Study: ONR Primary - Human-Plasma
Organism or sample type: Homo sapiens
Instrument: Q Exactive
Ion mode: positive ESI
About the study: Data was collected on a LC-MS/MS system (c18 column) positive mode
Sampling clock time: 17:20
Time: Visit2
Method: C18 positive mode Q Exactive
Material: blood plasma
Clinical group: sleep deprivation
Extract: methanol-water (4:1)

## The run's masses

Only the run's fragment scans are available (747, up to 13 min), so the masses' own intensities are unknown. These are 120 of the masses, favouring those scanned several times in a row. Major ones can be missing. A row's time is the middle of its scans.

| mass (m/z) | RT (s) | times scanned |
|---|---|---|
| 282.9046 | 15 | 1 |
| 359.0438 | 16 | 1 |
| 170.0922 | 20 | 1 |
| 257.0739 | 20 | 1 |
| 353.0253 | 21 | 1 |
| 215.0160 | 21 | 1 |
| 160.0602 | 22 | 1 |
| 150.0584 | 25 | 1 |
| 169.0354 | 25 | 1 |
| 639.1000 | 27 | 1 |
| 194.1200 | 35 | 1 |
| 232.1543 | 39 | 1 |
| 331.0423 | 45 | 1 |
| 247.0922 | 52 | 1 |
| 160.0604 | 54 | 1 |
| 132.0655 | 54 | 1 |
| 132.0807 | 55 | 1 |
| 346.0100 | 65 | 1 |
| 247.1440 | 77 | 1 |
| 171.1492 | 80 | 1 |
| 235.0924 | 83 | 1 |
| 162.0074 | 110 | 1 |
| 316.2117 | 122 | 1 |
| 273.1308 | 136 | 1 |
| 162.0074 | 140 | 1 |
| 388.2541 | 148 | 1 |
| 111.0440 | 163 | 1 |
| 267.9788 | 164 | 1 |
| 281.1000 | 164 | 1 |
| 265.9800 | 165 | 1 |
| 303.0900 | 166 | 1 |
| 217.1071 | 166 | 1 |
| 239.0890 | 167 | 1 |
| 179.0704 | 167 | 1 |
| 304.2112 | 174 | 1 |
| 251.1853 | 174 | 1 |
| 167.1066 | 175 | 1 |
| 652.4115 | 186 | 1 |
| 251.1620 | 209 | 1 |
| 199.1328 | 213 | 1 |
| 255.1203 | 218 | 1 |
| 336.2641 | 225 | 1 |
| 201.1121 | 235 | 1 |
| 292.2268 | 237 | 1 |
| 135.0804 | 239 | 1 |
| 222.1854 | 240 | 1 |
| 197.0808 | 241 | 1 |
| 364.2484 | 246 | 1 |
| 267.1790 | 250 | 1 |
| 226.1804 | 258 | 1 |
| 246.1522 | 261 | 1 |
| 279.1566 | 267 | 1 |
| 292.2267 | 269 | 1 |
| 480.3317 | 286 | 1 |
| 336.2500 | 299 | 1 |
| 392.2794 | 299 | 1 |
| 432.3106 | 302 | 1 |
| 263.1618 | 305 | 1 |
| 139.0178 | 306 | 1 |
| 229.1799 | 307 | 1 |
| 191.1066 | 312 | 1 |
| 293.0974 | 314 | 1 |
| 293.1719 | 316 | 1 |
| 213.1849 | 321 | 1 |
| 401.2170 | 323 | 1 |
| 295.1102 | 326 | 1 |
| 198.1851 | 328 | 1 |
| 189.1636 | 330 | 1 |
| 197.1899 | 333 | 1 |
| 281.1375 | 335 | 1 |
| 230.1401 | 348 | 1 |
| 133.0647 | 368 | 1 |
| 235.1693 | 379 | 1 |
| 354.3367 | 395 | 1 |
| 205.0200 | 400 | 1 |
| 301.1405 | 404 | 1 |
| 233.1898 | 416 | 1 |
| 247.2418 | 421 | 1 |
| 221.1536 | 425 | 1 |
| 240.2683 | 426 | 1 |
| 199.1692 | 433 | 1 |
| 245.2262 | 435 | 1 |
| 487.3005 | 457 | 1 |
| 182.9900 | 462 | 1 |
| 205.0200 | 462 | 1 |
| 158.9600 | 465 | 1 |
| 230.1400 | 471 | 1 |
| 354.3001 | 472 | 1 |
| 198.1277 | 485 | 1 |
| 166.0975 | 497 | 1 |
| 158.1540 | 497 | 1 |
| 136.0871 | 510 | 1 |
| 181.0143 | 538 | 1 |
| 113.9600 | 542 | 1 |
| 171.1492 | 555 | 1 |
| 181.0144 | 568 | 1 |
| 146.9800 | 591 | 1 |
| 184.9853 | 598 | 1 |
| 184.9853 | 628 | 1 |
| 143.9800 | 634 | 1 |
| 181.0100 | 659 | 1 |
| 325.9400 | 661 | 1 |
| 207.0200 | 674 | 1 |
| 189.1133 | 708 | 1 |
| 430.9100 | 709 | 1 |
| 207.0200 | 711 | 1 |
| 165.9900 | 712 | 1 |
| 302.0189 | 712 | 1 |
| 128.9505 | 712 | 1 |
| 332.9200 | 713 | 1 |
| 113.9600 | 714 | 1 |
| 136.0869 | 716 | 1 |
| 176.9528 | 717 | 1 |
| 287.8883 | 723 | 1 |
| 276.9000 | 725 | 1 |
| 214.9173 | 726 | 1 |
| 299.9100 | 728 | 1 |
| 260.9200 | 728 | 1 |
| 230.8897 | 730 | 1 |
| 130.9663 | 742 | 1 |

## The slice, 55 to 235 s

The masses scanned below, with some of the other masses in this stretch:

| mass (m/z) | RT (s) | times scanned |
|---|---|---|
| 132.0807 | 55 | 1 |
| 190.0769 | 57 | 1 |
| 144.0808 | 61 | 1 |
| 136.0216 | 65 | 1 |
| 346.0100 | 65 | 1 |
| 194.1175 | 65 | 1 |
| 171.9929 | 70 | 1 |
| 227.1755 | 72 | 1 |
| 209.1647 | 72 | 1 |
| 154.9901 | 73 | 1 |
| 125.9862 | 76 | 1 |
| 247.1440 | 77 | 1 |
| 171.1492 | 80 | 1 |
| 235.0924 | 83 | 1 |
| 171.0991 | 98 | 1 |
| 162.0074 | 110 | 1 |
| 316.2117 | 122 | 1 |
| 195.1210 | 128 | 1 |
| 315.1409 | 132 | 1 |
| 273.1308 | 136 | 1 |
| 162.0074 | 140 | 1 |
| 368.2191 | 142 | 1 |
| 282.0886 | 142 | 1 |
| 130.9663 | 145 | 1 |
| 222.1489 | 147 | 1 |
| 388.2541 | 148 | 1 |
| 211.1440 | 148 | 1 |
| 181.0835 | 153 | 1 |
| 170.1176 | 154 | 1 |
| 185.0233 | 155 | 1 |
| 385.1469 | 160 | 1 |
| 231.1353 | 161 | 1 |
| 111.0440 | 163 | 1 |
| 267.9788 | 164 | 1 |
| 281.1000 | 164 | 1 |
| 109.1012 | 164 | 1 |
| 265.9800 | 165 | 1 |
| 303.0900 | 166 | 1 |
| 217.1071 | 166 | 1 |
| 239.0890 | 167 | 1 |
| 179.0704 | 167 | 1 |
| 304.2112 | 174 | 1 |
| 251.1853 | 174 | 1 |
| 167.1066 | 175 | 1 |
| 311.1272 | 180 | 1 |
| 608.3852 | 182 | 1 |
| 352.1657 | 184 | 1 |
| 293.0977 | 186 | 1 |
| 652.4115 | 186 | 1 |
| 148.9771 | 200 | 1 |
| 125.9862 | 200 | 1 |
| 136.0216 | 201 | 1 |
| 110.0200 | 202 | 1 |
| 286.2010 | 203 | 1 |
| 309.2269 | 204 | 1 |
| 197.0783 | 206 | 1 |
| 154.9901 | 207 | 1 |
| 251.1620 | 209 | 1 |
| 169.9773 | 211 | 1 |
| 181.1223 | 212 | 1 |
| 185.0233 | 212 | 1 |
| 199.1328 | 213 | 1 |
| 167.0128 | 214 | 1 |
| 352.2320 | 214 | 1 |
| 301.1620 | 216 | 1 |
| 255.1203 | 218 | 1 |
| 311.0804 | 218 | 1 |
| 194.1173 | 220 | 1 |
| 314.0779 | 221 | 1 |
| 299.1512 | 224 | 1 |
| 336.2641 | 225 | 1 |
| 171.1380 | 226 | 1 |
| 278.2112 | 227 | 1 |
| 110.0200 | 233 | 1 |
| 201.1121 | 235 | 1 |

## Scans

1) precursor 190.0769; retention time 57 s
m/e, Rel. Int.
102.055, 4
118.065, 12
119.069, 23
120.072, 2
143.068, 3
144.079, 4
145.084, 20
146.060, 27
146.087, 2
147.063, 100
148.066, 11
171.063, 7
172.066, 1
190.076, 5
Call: Reads as siloxane background ion.

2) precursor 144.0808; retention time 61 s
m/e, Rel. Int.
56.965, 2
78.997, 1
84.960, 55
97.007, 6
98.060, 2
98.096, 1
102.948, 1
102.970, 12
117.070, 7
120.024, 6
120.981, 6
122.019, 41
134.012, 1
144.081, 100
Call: Best ion formula, uncertain: C10H10N+. May be an in-source fragment. Some main peaks are unassigned, so the spectrum may be mixed.

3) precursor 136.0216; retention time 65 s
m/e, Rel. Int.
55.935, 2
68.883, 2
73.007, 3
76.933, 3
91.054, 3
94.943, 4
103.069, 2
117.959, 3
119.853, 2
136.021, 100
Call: Reads as inorganic or metal-containing ion.

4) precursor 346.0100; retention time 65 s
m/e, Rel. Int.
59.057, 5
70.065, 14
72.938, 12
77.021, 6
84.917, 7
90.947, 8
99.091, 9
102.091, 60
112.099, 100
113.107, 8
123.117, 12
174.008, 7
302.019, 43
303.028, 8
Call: Small ions: 123.117 C9H15+, 113.107 C6H13N2+, 102.091 C5H12NO+, 99.091 C5H11N2+, 70.065 C4H8N+. No formula scored well. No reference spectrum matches.

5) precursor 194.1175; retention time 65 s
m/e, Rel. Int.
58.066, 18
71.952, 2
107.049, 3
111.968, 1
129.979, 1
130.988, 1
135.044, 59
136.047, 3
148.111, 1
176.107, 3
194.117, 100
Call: [M]+ of C11H16NO2; a weak lead is (4-carboxyphenyl)methyl-trimethylazanium, C[N+](C)(C)Cc1ccc(C(=O)O)cc1 or something close to it.
Chance of each structure for C11H16NO2 [M]+: 0.39 (4-carboxyphenyl)methyl-trimethylazanium, C[N+](C)(C)Cc1ccc(C(=O)O)cc1 | 0.06 (3-carboxyphenyl)methyl-trimethylazanium, C[N+](C)(C)Cc1cccc(C(=O)O)c1 | 0.55 something else
Peak formulas, by exact mass: 58.066 C3H8N+ | 107.049 C7H7O+ loss of C4H9NO | 135.044 C8H7O2+ loss of C3H9N | 176.107 C11H14NO+ loss of H2O | 194.117 C11H16NO2+ (precursor)

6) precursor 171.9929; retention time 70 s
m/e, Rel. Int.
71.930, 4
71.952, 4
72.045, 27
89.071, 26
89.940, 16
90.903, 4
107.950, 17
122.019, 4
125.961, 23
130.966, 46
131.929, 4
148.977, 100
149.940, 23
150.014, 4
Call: Reads as inorganic or metal-containing ion.

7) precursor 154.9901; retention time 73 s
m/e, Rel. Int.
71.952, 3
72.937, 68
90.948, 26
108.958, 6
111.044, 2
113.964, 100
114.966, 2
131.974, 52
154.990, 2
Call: Reads as inorganic or metal-containing ion.

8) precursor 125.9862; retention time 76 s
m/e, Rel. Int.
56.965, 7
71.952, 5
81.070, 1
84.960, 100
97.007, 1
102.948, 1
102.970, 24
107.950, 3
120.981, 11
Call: Probably not a sample metabolite as such: calcium adduct ion, CaC3H4NO2+.

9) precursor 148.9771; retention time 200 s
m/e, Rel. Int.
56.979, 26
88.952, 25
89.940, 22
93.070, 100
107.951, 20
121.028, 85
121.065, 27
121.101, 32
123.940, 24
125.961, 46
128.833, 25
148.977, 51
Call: Reads as inorganic or metal-containing ion. This scan alone may not settle the call.

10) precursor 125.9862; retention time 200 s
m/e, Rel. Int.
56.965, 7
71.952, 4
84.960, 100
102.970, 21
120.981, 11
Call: Probably not a sample metabolite as such: calcium adduct ion, CaC3H4NO2+.

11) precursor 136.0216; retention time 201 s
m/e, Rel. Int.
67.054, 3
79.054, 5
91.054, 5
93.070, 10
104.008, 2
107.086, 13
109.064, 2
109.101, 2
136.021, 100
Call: No formula scored well. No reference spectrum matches.

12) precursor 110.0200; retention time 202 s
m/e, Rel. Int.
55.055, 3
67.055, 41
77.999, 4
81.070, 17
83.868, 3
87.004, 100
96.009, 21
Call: Reads as inorganic or metal-containing ion. This scan alone may not settle the call.

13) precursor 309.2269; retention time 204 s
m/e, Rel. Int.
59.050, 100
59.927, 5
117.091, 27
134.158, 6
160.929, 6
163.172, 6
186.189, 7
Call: [M+H]+ of C15H32O6, probably PPG (5), CC(O)COC(C)COC(C)COC(C)COC(C)CO. Likely class: Organooxygen compounds.
Chance of each structure for C15H32O6 [M+H]+: 0.71 PPG (5), CC(O)COC(C)COC(C)COC(C)COC(C)CO | 0.14 CC(O)COC(C)COCC(C)OCC(C)OCC(C)O | 0.04 CC(O)COCC(C)OC(C)COCC(C)OC(C)CO | 0.11 something else
Peak formulas, by exact mass: 59.050 C3H7O+ | 117.091 C6H13O2+

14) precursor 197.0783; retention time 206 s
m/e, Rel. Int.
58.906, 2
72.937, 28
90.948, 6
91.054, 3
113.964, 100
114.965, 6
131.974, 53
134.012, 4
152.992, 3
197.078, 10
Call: Reads as inorganic or metal-containing ion.

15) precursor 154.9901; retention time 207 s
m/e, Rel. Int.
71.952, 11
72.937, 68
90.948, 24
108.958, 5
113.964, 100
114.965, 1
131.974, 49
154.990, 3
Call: Reads as inorganic or metal-containing ion.

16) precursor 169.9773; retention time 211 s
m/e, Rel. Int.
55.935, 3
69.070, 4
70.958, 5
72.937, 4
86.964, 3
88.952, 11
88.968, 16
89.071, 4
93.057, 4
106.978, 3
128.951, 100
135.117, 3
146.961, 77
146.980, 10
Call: Reads as inorganic or metal-containing ion.

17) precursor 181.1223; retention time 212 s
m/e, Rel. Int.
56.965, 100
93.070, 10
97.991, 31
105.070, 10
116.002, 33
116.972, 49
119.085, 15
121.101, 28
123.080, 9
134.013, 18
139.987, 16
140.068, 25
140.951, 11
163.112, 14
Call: The ion is C11H17O2+. Another ion of the same compound would help confirm this. Some main peaks are unassigned, so the spectrum may be mixed.

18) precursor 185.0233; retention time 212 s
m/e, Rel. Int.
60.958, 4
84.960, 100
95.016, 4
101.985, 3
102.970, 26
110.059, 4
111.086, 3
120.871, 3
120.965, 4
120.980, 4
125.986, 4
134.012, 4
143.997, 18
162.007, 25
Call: Probably not a sample metabolite as such: calcium adduct ion, CaC5H9N2O3+.

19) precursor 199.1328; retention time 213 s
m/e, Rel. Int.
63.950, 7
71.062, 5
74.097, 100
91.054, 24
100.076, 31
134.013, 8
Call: Best ion formula, uncertain: C11H19O3+. This spectrum alone may not be enough to confirm it. Some main peaks are unassigned, so the spectrum may be mixed.

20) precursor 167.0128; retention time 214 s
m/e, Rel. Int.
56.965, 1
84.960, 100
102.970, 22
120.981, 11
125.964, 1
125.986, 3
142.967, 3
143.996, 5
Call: Reads as inorganic or metal-containing ion.

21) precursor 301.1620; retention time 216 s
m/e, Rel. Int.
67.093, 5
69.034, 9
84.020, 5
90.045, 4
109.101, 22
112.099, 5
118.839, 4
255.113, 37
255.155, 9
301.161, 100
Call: Mass differences fit CH2O2 to 255.155. Small ions: 109.101 C8H13+, 69.034 C4H5O+. No formula scored well. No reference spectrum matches.

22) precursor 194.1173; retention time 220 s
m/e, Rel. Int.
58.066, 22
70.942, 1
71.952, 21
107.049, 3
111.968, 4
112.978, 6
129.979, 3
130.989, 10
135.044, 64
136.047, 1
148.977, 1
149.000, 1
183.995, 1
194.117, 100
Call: Likely formula C11H16NO2 ([M]+, ion C11H16NO2+).
Chance of each structure for C11H16NO2 [M]+: 0.48 (4-carboxyphenyl)methyl-trimethylazanium, C[N+](C)(C)Cc1ccc(C(=O)O)cc1 | 0.03 (3-carboxyphenyl)methyl-trimethylazanium, C[N+](C)(C)Cc1cccc(C(=O)O)c1 | 0.49 something else
Peak formulas, by exact mass: 58.066 C3H8N+ | 107.049 C7H7O+ loss of C4H9NO | 135.044 C8H7O2+ loss of C3H9N | 194.117 C11H16NO2+ (precursor)

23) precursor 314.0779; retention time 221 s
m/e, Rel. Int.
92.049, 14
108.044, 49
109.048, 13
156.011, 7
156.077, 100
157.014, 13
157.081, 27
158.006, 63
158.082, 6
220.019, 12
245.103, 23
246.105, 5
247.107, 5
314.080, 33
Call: Small ions: 156.077 C6H10N3O2+, 108.044 C6H6NO+, 92.049 C6H6N+. No formula scored well. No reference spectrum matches.

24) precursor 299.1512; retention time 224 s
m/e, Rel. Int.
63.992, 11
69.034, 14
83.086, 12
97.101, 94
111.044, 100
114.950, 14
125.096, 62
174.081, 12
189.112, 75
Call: Small ions: 125.096 C8H13O+, 111.044 C6H7O2+, 97.101 C7H13+, 83.086 C6H11+, 69.034 C4H5O+. No formula scored well. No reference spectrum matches.

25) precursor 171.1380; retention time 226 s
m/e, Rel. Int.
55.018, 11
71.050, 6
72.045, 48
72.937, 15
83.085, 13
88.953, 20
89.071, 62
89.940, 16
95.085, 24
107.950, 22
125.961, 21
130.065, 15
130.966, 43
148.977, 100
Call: The ion is C10H19O2+. This scan alone may not settle the call. Some main peaks are unassigned, so the spectrum may be mixed.

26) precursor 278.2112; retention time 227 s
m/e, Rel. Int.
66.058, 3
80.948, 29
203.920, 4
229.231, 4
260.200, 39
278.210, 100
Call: Likely formula C17H27NO2 ([M+H]+, ion C17H28NO2+).
Chance of each structure for C17H27NO2 [M+H]+: 0.07 CC1CC(O)C23CC4CN(C)CCC4C2C(=O)CC3C1 | 0.04 CC1CC2CC(=O)C3CCCN4CCCCC23C4(O)C1 | 0.89 something else
Peak formulas, by exact mass: 260.200 C17H26NO+ loss of H2O | 278.210 C17H28NO2+ (precursor)

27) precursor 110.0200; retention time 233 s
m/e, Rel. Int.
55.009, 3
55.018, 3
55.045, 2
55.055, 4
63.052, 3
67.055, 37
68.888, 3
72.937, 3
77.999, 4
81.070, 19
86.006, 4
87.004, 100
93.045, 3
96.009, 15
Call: No formula scored well. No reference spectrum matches.

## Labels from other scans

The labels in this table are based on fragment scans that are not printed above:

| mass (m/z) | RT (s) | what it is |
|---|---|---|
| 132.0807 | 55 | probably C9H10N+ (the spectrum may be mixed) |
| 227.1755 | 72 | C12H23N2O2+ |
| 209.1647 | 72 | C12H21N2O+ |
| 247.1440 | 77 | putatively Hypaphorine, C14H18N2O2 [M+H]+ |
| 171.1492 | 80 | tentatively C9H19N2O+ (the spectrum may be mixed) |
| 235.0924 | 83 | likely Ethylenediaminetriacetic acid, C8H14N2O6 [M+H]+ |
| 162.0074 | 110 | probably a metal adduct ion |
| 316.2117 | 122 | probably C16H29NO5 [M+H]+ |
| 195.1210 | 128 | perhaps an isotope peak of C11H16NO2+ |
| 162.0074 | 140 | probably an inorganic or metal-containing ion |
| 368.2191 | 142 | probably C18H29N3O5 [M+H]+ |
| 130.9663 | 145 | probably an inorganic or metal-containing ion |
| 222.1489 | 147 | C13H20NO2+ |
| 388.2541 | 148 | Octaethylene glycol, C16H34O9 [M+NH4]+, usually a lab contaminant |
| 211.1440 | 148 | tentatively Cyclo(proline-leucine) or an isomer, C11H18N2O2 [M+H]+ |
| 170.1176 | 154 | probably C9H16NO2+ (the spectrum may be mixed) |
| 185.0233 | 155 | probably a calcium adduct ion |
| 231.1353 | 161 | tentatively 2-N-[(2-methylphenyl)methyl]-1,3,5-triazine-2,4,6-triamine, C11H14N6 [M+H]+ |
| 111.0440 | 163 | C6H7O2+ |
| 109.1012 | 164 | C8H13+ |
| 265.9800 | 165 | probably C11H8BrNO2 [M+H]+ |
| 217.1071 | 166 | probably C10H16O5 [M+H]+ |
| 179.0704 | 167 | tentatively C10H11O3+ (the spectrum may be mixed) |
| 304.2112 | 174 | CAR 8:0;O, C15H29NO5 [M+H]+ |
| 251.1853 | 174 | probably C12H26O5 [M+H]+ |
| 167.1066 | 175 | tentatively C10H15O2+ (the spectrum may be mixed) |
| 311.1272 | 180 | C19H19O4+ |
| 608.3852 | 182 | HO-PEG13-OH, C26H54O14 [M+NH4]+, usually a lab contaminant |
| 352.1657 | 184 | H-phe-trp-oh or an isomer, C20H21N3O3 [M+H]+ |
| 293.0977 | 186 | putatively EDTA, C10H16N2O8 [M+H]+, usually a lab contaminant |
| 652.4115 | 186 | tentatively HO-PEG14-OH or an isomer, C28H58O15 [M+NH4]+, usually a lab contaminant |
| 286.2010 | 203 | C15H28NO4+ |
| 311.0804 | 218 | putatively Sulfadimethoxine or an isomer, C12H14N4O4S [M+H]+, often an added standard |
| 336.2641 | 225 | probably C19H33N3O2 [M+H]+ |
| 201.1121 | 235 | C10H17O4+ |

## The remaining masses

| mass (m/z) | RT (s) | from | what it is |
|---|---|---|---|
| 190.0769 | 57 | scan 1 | probably a siloxane background ion |
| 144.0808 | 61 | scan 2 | tentatively C10H10N+ (the spectrum may be mixed) |
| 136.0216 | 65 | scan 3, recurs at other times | probably an inorganic or metal-containing ion (perhaps background, or a peak's tail) |
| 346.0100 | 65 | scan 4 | unknown |
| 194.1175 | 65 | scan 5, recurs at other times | tentatively (4-carboxyphenyl)methyl-trimethylazanium or an isomer, C11H16NO2 [M]+, usually a lab contaminant (perhaps background, or a peak's tail) |
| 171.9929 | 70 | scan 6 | probably an inorganic or metal-containing ion |
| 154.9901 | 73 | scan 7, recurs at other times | probably an inorganic or metal-containing ion (perhaps background, or a peak's tail) |
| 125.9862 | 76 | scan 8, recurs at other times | probably a calcium adduct ion (perhaps background, or a peak's tail) |
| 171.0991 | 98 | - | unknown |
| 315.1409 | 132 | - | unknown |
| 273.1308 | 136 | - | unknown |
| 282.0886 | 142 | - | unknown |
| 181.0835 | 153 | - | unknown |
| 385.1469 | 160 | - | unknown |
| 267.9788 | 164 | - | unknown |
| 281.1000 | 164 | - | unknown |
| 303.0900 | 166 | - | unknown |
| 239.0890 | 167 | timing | probably [M+Na]+ of the molecule that gives 217.1071 (C10H16O5) |
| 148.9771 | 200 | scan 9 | probably an inorganic or metal-containing ion |
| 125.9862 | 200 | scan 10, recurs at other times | probably a calcium adduct ion (perhaps background, or a peak's tail) |
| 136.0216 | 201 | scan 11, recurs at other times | unknown (perhaps background, or a peak's tail) |
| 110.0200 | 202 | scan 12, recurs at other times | probably an inorganic or metal-containing ion (perhaps background, or a peak's tail) |
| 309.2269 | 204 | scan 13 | likely PPG (5), C15H32O6 [M+H]+, usually a lab contaminant |
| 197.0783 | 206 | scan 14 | probably an inorganic or metal-containing ion |
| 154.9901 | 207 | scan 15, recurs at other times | probably an inorganic or metal-containing ion (perhaps background, or a peak's tail) |
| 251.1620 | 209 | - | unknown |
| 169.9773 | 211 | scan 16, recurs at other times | probably an inorganic or metal-containing ion (perhaps background, or a peak's tail) |
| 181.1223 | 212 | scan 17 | probably C11H17O2+ (the spectrum may be mixed) |
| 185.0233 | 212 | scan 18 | probably a calcium adduct ion |
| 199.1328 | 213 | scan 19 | tentatively C11H19O3+ (the spectrum may be mixed) |
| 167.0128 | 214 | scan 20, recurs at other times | probably an inorganic or metal-containing ion (perhaps background, or a peak's tail) |
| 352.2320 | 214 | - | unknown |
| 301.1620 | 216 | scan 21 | unknown |
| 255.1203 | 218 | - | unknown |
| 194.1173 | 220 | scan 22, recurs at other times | probably C11H16NO2 [M]+ (perhaps background, or a peak's tail) |
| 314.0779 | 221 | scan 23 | unknown |
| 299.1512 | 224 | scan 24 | unknown |
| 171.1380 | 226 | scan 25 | probably C10H19O2+ (the spectrum may be mixed) |
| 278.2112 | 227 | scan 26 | probably C17H27NO2 [M+H]+ |
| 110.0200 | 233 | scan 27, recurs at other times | unknown (perhaps background, or a peak's tail) |

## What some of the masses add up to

- At 166 s, 2 masses probably come from one molecule, C10H16O5: 217.1071 [M+H]+ and 239.0890 [M+Na]+.